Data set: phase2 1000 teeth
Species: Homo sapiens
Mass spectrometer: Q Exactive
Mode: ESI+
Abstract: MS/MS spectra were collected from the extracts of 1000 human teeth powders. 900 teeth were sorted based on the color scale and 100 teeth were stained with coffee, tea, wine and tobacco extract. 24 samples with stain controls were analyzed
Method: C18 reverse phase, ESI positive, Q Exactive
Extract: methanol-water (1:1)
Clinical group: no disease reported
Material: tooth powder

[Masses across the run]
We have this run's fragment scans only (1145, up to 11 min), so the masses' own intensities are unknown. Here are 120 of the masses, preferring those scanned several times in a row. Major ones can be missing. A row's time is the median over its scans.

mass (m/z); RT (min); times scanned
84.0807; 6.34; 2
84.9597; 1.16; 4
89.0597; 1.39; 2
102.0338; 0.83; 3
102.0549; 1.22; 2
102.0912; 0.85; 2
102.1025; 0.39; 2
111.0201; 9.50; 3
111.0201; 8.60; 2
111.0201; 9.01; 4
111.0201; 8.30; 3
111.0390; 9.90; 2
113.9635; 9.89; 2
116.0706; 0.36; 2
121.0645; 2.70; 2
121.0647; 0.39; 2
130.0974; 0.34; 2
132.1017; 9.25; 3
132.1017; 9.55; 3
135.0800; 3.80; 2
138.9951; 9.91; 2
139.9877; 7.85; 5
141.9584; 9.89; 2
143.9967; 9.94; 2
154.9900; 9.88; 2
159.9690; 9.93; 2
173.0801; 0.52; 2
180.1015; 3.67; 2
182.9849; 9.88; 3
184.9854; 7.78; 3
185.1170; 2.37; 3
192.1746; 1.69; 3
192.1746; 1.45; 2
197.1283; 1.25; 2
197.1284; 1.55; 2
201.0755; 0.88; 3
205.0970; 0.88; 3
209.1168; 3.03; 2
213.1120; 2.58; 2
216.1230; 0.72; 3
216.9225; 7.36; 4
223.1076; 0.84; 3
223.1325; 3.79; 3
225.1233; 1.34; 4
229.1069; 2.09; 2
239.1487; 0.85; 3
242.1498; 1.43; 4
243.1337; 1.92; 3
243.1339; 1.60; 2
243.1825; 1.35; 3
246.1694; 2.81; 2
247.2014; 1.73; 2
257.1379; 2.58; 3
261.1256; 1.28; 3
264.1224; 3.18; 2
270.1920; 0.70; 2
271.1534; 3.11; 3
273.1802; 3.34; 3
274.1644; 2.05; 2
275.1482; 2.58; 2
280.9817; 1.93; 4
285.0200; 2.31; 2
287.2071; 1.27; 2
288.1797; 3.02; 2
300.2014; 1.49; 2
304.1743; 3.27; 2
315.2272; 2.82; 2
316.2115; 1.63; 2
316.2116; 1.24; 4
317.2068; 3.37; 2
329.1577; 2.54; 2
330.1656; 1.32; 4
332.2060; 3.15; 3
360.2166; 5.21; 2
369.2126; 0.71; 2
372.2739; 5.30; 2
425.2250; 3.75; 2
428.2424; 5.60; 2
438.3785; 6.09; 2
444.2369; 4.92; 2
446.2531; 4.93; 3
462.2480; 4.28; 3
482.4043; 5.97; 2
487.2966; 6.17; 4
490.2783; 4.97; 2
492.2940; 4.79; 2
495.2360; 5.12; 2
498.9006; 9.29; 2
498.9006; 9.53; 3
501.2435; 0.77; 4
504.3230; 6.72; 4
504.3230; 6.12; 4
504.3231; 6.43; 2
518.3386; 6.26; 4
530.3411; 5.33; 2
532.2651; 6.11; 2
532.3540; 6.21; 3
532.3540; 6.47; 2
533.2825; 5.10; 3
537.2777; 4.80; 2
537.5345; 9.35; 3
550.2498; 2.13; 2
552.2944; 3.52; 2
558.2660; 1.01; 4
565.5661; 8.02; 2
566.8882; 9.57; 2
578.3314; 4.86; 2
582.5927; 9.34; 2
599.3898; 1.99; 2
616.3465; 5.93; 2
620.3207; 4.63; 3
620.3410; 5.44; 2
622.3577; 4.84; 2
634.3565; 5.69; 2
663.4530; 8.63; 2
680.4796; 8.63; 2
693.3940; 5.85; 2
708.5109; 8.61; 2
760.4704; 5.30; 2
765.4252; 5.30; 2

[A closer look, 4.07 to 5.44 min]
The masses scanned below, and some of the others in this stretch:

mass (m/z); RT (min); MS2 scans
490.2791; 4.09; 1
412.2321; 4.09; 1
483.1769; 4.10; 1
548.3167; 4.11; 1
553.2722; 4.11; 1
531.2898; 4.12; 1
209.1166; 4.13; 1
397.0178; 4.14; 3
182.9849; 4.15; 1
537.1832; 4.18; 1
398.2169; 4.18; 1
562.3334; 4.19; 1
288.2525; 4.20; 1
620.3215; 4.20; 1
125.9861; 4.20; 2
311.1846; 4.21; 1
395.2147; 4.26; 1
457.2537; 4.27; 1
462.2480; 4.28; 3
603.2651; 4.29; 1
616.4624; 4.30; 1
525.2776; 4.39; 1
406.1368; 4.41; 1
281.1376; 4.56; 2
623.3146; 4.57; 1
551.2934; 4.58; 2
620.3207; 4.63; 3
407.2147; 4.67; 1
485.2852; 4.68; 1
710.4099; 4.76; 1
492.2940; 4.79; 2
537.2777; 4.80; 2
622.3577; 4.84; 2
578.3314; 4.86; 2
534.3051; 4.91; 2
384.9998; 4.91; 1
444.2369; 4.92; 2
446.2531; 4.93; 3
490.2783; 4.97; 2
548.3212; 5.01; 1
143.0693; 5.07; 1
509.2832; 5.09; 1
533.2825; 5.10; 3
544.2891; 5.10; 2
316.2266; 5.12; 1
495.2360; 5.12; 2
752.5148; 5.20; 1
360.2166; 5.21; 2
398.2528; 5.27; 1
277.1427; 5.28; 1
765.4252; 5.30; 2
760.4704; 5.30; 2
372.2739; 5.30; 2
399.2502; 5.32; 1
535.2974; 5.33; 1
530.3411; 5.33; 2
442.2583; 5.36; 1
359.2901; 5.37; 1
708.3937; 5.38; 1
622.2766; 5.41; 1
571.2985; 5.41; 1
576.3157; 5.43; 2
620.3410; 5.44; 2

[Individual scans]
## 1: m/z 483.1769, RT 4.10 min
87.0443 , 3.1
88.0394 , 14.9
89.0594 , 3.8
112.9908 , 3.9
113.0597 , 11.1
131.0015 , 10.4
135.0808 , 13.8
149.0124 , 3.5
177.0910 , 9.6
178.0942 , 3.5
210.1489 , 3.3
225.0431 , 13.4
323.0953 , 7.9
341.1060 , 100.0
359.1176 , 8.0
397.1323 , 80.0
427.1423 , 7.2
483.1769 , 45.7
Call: Ion formula C25H32KO7+; adduct and structure open. This ion alone may not settle the call. Some main peaks are unassigned, so the spectrum may be mixed.

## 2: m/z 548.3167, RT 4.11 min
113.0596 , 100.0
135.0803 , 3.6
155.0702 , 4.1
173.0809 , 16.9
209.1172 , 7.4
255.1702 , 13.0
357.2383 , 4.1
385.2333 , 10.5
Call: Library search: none. Ranked ion formulas (unconfirmed): C25H46N3O10+, score 0.21. By mass alone: 113.0596 C6H9O2+.

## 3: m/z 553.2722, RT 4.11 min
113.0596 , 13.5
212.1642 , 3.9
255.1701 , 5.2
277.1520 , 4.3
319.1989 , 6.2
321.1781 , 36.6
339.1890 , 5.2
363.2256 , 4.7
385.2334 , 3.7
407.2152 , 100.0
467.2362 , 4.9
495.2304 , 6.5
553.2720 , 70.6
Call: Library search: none. No confident formula. Precursor loses C6H10O4 to 407.2152. By mass alone: 113.0596 C6H9O2+.

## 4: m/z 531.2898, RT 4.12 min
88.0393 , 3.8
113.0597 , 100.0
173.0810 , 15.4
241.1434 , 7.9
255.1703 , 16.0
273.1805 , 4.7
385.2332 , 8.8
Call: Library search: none. Ranked ion formulas (unconfirmed): C25H43N2O10+, score 0.69. By mass alone: 113.0597 C6H9O2+.

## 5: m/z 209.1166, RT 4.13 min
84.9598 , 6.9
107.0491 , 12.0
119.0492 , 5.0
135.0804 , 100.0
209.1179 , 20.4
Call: Ion formula C12H17O3+; adduct and structure open. A better scan would help confirm this.

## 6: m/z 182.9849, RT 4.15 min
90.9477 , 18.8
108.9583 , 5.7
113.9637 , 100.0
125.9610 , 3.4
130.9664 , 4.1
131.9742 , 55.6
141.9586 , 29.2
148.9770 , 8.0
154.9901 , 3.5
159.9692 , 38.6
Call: Likely iron adduct ion: FeC5H7N2O2+.

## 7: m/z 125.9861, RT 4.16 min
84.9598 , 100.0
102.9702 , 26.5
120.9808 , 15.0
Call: Likely calcium adduct ion: CaC3H4NO2+.

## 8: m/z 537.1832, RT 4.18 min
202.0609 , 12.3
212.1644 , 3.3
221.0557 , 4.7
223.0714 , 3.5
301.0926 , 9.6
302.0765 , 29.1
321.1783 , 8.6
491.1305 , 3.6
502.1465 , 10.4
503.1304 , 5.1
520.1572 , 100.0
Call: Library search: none. Ranked ion formulas (unconfirmed): C24H33N4O6S2+, score 0.31; C23H29N4O11+, score 0.26. Precursor loses NH3 to 520.1572, H2O + NH3 to 502.1465.

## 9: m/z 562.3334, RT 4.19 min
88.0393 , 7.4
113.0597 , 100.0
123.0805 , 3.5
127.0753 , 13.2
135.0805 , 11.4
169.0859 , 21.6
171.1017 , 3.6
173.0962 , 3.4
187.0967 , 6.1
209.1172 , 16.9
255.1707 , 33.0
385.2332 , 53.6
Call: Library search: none. Ranked ion formulas (unconfirmed): C29H49NNaO8+, score 0.17. By mass alone: 135.0805 C9H11O+, 127.0753 C7H11O2+, 113.0597 C6H9O2+, 88.0393 C3H6NO2+.

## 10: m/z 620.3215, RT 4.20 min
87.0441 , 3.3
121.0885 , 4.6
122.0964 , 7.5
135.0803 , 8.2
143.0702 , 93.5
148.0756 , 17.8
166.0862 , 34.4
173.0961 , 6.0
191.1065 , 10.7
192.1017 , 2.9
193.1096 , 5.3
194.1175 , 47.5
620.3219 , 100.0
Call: Tentative composition C36H46NO8+.

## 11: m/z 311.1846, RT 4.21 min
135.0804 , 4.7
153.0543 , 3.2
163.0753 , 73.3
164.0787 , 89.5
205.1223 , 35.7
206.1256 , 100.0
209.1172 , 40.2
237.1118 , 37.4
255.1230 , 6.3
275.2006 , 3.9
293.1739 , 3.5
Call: Tentative composition C17H27O5+. A better scan would help confirm this. Some main peaks are unassigned, so the spectrum may be mixed.

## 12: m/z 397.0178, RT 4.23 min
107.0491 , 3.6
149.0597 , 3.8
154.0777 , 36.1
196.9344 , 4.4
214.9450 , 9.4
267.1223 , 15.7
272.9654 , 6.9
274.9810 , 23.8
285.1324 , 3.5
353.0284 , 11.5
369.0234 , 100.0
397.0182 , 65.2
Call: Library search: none. Ranked ion formulas (unconfirmed): C19H14BrN2O3+, score 0.30. Precursor loses CO to 369.0234, CO2 to 353.0284.

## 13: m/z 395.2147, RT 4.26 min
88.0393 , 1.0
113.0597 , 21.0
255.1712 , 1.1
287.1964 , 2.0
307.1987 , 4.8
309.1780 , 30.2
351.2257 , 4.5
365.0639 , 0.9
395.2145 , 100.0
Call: Tentative composition C18H32N2NaO6+.

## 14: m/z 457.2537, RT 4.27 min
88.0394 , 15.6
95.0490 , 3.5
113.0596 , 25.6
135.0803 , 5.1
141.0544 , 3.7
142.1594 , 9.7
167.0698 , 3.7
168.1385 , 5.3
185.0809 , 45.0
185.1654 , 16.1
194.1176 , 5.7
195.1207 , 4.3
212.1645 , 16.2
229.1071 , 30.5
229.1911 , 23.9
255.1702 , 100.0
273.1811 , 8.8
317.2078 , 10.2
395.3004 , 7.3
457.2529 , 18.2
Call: Tentative composition C22H37N2O8+.

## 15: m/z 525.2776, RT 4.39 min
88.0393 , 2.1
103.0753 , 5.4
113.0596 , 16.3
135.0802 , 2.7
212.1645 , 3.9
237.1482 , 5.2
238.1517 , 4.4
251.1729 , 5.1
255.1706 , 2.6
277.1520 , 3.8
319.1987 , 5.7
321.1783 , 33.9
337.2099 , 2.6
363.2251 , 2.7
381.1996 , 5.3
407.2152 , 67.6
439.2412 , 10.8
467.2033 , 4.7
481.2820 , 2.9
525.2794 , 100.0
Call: C24H42N2NaO9+; most likely C24H42N2O9 as [M+Na]+. No structure assigned. Likely class: Carboxylic acids and derivatives.

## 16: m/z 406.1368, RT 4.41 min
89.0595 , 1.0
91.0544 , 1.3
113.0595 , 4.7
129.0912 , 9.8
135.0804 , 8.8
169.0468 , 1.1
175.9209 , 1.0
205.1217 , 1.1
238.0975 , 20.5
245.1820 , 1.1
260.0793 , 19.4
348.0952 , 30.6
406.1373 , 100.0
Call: Tentative composition C20H21N3NaO5+.

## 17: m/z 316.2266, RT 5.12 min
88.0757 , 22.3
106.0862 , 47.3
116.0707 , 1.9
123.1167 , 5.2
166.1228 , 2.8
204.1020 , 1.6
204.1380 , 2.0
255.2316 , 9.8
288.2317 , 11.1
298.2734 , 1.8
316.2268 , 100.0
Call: Ion formula C20H30NO2+; adduct and structure open.

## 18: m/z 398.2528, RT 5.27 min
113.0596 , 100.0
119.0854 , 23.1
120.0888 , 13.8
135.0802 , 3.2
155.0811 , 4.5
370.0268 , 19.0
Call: Tentative composition C21H36NO6+.

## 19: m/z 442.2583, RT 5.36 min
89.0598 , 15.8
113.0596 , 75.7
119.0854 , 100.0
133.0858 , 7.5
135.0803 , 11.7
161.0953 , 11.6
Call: Tentative composition C26H36NO5+. A better scan would help confirm this.

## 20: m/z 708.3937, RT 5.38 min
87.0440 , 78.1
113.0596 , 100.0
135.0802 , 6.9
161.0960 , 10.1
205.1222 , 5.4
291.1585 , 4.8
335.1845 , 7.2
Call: Tentative composition C37H58NO12+.

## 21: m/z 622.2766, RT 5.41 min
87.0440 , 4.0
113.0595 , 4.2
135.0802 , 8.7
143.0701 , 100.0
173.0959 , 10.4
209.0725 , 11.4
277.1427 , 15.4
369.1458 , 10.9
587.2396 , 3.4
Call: C32H45ClNO9+; most likely C32H41ClO9 as [M+NH4]+. No structure assigned. Likely class: Benzene and substituted derivatives.
Candidates for C32H41ClO9 [M+NH4]+, with the chance of each:
12% C=C(C)C(=O)OCC(O)COc1ccc(C(C)(C)c2ccc(OCC(CCl)OCC(O)COC(=O)C(=C)C)cc2)cc1 (in silico)
88% something else

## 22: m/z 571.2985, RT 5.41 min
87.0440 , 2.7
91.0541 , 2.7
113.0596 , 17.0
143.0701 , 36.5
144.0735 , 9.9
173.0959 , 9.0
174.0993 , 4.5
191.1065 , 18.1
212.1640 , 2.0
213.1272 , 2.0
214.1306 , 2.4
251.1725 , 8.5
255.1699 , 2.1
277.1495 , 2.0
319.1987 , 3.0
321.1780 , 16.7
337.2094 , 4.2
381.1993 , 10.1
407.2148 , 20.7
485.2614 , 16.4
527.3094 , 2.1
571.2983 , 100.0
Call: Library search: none. Ranked ion formulas (unconfirmed): C29H44N2NaO8+, score 0.19. By mass alone: 143.0701 C7H11O3+, 113.0596 C6H9O2+, 91.0541 C7H7+, 87.0440 C4H7O2+.

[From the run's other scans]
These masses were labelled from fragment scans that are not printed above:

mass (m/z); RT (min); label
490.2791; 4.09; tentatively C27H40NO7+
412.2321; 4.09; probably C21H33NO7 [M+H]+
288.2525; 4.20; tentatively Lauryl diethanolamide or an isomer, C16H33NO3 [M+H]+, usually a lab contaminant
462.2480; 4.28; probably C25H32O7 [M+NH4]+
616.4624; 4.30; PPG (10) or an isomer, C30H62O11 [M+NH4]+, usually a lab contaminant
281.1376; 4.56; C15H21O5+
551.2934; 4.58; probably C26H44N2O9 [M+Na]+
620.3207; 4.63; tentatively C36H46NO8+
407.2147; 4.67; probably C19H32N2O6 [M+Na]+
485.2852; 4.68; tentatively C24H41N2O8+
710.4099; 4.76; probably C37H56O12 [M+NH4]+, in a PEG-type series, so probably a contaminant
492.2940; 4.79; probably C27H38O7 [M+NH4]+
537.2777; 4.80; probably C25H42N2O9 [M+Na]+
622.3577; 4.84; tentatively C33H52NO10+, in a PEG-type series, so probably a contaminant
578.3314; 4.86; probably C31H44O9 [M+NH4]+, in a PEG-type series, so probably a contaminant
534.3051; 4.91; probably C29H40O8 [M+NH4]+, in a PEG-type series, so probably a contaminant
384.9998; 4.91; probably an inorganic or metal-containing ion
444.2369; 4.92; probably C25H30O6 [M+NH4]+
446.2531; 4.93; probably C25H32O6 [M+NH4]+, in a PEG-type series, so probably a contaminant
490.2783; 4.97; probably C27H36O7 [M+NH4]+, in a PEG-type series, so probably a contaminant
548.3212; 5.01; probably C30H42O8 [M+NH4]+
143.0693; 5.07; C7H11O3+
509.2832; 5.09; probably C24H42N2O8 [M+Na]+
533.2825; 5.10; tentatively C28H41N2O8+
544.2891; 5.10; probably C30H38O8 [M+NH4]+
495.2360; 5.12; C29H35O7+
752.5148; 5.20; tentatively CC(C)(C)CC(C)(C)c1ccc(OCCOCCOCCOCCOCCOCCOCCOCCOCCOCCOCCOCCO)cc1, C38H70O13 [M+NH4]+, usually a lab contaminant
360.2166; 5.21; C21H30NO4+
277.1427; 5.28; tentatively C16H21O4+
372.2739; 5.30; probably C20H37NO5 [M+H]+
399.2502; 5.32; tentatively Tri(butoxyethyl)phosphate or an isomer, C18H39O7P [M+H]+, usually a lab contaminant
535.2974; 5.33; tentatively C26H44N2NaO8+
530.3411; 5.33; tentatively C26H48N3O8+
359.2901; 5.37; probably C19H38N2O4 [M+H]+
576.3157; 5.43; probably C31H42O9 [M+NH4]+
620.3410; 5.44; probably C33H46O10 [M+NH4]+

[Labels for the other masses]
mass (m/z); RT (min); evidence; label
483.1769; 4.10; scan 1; probably C25H32KO7+ (the spectrum may be mixed)
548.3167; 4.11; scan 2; unknown
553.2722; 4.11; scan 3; unknown
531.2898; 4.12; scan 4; unknown
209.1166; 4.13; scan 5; probably C12H17O3+
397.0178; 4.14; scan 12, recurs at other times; unknown (perhaps background, or a peak's tail)
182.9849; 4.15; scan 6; probably an iron adduct ion
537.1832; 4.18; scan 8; unknown
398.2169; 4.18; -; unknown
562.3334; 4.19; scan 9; unknown
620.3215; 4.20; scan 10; tentatively C36H46NO8+
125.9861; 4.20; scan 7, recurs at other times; probably a calcium adduct ion (perhaps background, or a peak's tail)
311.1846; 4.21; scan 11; tentatively C17H27O5+ (the spectrum may be mixed)
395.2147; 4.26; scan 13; tentatively C18H32N2NaO6+
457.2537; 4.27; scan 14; tentatively C22H37N2O8+
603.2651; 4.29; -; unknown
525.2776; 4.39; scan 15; probably C24H42N2O9 [M+Na]+
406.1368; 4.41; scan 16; tentatively C20H21N3NaO5+
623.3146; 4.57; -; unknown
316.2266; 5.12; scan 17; C20H30NO2+
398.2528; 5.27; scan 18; tentatively C21H36NO6+
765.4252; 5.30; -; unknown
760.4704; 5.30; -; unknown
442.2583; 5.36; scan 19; tentatively C26H36NO5+
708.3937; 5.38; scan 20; tentatively C37H58NO12+
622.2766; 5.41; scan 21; probably C32H41ClO9 [M+NH4]+
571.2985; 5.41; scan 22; unknown